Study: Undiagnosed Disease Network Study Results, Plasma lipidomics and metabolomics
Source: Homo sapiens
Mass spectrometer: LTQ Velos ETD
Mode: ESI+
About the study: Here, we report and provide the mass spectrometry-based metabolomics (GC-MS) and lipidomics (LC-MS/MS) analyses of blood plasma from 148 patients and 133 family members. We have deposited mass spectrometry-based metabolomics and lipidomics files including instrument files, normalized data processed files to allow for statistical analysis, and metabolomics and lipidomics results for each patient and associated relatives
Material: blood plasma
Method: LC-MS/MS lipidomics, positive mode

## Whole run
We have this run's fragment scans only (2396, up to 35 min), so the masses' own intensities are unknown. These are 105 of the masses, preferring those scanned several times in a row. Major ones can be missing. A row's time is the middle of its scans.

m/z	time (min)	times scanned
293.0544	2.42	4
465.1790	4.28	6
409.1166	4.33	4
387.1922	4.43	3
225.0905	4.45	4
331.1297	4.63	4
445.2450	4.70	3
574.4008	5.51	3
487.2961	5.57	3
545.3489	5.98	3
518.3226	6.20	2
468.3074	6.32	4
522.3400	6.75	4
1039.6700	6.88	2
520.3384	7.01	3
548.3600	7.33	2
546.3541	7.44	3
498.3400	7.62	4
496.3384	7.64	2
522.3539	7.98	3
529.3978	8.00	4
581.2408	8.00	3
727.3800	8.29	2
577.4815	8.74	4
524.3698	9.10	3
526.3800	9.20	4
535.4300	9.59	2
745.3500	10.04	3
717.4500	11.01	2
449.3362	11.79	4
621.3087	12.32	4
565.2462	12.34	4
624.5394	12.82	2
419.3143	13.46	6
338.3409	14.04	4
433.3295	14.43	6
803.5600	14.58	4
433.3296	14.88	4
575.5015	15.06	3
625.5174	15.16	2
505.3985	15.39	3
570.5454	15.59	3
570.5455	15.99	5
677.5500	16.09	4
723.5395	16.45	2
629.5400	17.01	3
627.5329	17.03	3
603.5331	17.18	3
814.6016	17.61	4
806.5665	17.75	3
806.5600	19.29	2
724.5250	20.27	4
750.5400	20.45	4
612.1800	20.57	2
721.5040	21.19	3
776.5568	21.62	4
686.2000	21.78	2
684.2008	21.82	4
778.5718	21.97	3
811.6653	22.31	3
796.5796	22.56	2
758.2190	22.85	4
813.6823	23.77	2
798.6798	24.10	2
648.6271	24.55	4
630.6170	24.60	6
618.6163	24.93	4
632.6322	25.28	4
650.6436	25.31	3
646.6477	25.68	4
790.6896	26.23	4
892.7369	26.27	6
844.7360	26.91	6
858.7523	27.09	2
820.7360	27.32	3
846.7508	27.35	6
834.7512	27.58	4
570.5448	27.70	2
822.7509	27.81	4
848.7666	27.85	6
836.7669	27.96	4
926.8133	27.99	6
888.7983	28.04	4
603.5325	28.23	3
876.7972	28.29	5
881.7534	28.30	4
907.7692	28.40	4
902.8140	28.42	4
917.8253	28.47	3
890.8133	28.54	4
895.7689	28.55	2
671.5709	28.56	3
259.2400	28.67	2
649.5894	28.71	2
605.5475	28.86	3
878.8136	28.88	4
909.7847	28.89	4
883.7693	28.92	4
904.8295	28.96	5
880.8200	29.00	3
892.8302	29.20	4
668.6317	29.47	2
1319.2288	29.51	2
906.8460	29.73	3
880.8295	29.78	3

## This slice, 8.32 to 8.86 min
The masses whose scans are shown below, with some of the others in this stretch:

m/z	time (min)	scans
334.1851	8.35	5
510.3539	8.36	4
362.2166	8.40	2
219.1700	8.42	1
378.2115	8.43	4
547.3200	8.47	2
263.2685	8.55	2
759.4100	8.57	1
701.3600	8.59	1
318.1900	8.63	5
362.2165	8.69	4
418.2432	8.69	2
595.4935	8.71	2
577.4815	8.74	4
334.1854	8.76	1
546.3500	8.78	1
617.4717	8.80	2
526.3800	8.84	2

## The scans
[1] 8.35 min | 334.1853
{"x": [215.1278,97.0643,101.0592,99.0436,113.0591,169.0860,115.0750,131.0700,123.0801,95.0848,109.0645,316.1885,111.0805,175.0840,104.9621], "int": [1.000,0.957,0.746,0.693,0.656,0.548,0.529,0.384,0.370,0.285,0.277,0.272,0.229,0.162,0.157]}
Best ion formula, uncertain: C15H28NO7+. This spectrum alone may not be enough to confirm it.
Peak assignments: 95.0848: C7H11+; 97.0643: C6H9O+; 99.0436: C5H7O2+; 101.0592: C5H9O2+; 109.0645: C7H9O+; 111.0805: C7H11O+; 113.0591: C6H9O2+; 115.0750: C6H11O2+; 123.0801: C8H11O+; 131.0700: C6H11O3+; 169.0860: C9H13O3+; 215.1278: C11H19O4+

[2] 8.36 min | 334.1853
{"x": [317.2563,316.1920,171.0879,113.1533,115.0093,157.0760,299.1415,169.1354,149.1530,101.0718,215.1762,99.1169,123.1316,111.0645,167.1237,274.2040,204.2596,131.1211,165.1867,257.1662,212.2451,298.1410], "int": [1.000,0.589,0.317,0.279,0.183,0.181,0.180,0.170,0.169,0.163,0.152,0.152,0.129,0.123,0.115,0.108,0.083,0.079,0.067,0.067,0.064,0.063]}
Fragments with one fitting formula: 157.0760 C10H9N2+, 99.1169 C7H15+. Formula: undetermined. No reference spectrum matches.

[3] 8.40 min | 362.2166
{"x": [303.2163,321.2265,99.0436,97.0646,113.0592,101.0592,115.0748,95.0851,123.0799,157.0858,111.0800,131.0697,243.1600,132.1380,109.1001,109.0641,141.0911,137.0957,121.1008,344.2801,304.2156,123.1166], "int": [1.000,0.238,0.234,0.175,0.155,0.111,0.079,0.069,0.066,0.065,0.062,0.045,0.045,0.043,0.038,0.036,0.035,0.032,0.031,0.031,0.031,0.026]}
Ion C17H32NO7+, likely [M+NH4]+ of C17H28O7; structure open. A better scan would help confirm this.
Peak assignments: 95.0851: C7H11+; 97.0646: C6H9O+; 99.0436: C5H7O2+; 101.0592: C5H9O2+; 111.0800: C7H11O+; 113.0592: C6H9O2+; 115.0748: C6H11O2+; 123.0799: C8H11O+; 131.0697: C6H11O3+; 157.0858: C8H13O3+; 303.2163: C16H31O5+ loss of CHNO2

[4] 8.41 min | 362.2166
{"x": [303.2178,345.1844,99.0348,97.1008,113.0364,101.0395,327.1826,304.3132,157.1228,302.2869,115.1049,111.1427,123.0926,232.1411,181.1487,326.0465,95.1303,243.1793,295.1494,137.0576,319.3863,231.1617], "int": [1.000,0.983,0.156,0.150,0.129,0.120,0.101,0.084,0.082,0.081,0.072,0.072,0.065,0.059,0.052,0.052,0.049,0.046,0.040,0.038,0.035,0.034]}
The ion is C17H32NO7+. A better scan would help confirm this.

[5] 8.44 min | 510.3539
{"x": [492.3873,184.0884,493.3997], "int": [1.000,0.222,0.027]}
Best ion formula, uncertain: C25H53NO7P+. Much of the strong signal is not assigned to this ion.

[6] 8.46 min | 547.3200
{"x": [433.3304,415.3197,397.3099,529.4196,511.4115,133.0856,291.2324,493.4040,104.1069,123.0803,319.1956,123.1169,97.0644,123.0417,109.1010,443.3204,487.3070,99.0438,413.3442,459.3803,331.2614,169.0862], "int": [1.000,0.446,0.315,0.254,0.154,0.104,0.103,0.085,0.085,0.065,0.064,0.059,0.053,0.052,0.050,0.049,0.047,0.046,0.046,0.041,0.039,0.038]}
Fragments with one fitting formula: 133.0856 C6H13O3+, 123.1169 C9H15+, 123.0803 C8H11O+, 104.1069 C5H14NO+, 97.0644 C6H9O+. Formula: undetermined. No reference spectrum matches.

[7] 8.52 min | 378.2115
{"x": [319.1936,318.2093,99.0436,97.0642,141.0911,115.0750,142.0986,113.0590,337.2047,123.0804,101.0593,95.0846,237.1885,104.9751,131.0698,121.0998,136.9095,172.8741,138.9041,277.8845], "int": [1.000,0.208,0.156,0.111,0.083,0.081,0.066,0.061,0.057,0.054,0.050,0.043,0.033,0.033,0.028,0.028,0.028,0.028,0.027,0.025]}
Best ion formula, uncertain: C17H32NO8+. This spectrum alone may not be enough to confirm it.

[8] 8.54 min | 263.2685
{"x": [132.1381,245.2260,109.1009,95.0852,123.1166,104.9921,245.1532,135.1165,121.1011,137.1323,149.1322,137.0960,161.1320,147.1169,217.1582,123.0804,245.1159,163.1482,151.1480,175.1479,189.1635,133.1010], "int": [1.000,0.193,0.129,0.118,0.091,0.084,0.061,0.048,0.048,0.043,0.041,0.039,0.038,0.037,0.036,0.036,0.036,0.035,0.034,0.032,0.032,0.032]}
Best ion formula, uncertain: C14H35N2O2+.
Peak assignments: 95.0852: C7H11+; 109.1009: C8H13+; 121.1011: C9H13+; 123.1166: C9H15+; 132.1381: C7H18NO+; 135.1165: C10H15+; 137.1323: C10H17+

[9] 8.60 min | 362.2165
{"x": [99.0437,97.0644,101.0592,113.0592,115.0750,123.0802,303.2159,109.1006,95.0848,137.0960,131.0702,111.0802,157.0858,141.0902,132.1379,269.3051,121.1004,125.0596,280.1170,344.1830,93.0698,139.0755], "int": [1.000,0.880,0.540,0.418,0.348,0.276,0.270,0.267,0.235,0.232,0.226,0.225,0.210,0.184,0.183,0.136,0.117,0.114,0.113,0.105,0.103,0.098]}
Ion C17H32NO7+, likely [M+NH4]+ of C17H28O7; structure open.
Peak assignments: 93.0698: C7H9+; 95.0848: C7H11+; 97.0644: C6H9O+; 99.0437: C5H7O2+; 101.0592: C5H9O2+; 109.1006: C8H13+; 111.0802: C7H11O+; 113.0592: C6H9O2+; 115.0750: C6H11O2+; 121.1004: C9H13+; 123.0802: C8H11O+; 125.0596: C7H9O2+; 131.0702: C6H11O3+; 137.0960: C9H13O+; 139.0755: C8H11O2+; 141.0902: C8H13O2+; 157.0858: C8H13O3+; 303.2159: C16H31O5+ loss of CHNO2; 344.1830: C17H28O7+•

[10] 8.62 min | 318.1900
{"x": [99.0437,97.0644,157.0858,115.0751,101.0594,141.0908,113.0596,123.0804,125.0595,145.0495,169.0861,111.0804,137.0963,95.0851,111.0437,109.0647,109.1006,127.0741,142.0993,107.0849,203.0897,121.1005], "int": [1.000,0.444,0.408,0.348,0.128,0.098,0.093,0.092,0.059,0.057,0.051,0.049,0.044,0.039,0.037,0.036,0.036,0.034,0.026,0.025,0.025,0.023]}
Ion C15H28NO6+, likely [M+NH4]+ of C15H24O6; structure open.
Candidates for C15H24O6 [M+NH4]+, with the chance of each: CC=COC1C(C2COC(C)(C)O2)OC2OC(C)(C)OC21, p=11%; none of these, p=89%
Peak assignments: 97.0644: C6H9O+; 99.0437: C5H7O2+; 101.0594: C5H9O2+; 111.0804: C7H11O+; 113.0596: C6H9O2+; 115.0751: C6H11O2+; 123.0804: C8H11O+; 125.0595: C7H9O2+; 137.0963: C9H13O+; 141.0908: C8H13O2+; 145.0495: C6H9O4+; 157.0858: C8H13O3+; 169.0861: C9H13O3+

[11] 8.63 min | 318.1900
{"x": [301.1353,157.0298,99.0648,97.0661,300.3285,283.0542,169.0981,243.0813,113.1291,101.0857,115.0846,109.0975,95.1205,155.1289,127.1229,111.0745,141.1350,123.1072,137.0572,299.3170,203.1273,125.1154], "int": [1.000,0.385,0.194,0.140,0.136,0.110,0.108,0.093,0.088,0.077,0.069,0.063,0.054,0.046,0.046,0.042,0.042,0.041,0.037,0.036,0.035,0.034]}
The ion is C15H28NO6+. A better scan would help confirm this. Much of the strong signal is not assigned to this ion.

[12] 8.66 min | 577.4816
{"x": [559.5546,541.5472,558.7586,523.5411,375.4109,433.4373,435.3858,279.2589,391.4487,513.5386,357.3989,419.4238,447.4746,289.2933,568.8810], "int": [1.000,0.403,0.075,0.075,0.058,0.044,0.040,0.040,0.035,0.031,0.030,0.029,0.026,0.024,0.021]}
The ion is C36H65O5+. A better scan would help confirm this. Much of the strong signal is not assigned to this ion.

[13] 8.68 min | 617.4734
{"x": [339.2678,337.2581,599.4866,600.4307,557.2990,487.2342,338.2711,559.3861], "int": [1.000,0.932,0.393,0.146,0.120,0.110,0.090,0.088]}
Best ion formula, uncertain: C36H66NaO6+. A better scan would help confirm this.
Peak assignments: 337.2581: C17H37O6+; 339.2678: C24H35O+

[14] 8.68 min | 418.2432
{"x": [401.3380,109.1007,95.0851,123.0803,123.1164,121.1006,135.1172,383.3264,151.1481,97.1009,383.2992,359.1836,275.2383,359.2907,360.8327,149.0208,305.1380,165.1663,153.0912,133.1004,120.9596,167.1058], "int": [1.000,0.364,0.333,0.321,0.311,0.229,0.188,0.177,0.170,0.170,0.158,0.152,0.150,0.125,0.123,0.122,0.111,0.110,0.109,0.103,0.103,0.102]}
Best ion formula, uncertain: C20H36NO8+. A better scan would help confirm this.
Peak assignments: 95.0851: C7H11+; 97.1009: C7H13+; 109.1007: C8H13+; 121.1006: C9H13+; 123.0803: C8H11O+; 123.1164: C9H15+; 133.1004: C10H13+; 135.1172: C10H15+; 151.1481: C11H19+; 153.0912: C9H13O2+; 167.1058: C10H15O2+; 305.1380: C17H21O5+

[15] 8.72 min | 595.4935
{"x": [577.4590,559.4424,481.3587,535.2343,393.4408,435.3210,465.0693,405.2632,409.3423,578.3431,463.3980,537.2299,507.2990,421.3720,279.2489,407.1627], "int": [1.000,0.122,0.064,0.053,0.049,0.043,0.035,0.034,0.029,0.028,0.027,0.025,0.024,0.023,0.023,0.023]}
Best ion formula, uncertain: C36H67O6+. A better scan would help confirm this. Much of the strong signal is not assigned to this ion.

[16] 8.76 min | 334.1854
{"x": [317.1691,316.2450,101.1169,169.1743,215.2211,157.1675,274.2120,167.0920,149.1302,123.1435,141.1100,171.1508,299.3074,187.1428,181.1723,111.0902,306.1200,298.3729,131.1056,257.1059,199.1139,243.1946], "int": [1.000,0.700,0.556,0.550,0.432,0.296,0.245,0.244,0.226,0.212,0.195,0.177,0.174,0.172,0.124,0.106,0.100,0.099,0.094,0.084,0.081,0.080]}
The ion is C15H28NO7+. A better scan would help confirm this.

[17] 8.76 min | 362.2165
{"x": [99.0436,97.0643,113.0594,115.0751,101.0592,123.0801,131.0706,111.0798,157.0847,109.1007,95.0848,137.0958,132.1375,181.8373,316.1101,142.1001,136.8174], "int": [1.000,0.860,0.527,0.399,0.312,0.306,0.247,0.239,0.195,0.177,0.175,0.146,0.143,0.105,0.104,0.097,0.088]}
Ion C17H32NO7+, likely [M+NH4]+ of C17H28O7; structure open.
Peak assignments: 95.0848: C7H11+; 97.0643: C6H9O+; 99.0436: C5H7O2+; 101.0592: C5H9O2+; 109.1007: C8H13+; 111.0798: C7H11O+; 113.0594: C6H9O2+; 115.0751: C6H11O2+; 123.0801: C8H11O+; 131.0706: C6H11O3+; 137.0958: C9H13O+; 157.0847: C8H13O3+

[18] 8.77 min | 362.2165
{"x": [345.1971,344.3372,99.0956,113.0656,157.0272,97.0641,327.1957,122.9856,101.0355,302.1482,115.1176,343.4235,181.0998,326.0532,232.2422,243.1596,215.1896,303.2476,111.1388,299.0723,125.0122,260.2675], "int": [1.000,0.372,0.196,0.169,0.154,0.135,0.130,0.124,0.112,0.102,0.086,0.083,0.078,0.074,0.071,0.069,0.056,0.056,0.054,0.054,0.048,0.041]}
The ion is C17H32NO7+. A better scan would help confirm this.

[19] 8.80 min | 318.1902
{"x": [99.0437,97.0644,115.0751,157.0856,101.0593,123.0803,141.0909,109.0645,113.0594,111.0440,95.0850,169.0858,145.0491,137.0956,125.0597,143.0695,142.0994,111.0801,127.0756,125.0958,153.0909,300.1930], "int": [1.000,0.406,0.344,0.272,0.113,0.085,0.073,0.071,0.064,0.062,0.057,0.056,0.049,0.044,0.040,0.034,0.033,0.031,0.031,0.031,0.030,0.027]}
Ion C15H28NO6+, likely [M+NH4]+ of C15H24O6; structure open.
Candidates for C15H24O6 [M+NH4]+, with the chance of each: CC=COC1C(C2COC(C)(C)O2)OC2OC(C)(C)OC21, p=11%; none of these, p=89%
Peak assignments: 95.0850: C7H11+; 97.0644: C6H9O+; 99.0437: C5H7O2+; 101.0593: C5H9O2+; 109.0645: C7H9O+; 111.0440: C6H7O2+; 113.0594: C6H9O2+; 115.0751: C6H11O2+; 123.0803: C8H11O+; 125.0597: C7H9O2+; 137.0956: C9H13O+; 141.0909: C8H13O2+; 145.0491: C6H9O4+; 157.0856: C8H13O3+; 169.0858: C9H13O3+

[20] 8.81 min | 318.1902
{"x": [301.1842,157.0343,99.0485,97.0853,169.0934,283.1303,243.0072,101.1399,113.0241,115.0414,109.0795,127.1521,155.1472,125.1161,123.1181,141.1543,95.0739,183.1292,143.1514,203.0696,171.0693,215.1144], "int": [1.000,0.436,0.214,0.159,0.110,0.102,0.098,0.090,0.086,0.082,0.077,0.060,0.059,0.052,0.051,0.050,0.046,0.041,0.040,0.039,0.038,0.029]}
The ion is C15H28NO6+. A better scan would help confirm this. Much of the strong signal is not assigned to this ion.

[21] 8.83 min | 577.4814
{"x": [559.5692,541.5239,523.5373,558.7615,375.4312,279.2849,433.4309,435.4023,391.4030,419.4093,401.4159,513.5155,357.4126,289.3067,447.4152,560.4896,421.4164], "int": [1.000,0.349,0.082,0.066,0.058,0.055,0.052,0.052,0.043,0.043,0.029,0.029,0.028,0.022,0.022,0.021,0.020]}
The ion is C36H65O5+. A better scan would help confirm this. Much of the strong signal is not assigned to this ion.

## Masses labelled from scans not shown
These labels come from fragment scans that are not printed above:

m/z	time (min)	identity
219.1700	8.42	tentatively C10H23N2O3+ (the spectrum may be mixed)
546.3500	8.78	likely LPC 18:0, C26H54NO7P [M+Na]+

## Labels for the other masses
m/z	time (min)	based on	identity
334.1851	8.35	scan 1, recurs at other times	tentatively C15H28NO7+ (perhaps background, or a peak's tail)
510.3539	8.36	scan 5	tentatively C25H53NO7P+ (the spectrum may be mixed)
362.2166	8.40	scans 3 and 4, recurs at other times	probably C17H28O7 [M+NH4]+ (perhaps background, or a peak's tail)
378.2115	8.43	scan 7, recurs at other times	tentatively C17H32NO8+ (perhaps background, or a peak's tail)
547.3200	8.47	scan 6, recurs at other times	unlabelled (perhaps background, or a peak's tail)
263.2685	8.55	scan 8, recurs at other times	tentatively C14H35N2O2+ (perhaps background, or a peak's tail)
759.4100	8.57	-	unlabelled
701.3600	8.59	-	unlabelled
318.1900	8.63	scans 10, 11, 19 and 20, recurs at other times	probably C15H24O6 [M+NH4]+ (perhaps background, or a peak's tail)
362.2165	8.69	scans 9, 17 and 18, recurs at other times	probably C17H28O7 [M+NH4]+ (perhaps background, or a peak's tail)
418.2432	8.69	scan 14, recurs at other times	tentatively C20H36NO8+ (perhaps background, or a peak's tail)
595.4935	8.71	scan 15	tentatively C36H67O6+ (the spectrum may be mixed)
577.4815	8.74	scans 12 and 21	probably C36H65O5+ (the spectrum may be mixed)
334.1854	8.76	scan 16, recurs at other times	probably C15H28NO7+ (perhaps background, or a peak's tail)
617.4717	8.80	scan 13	tentatively C36H66NaO6+
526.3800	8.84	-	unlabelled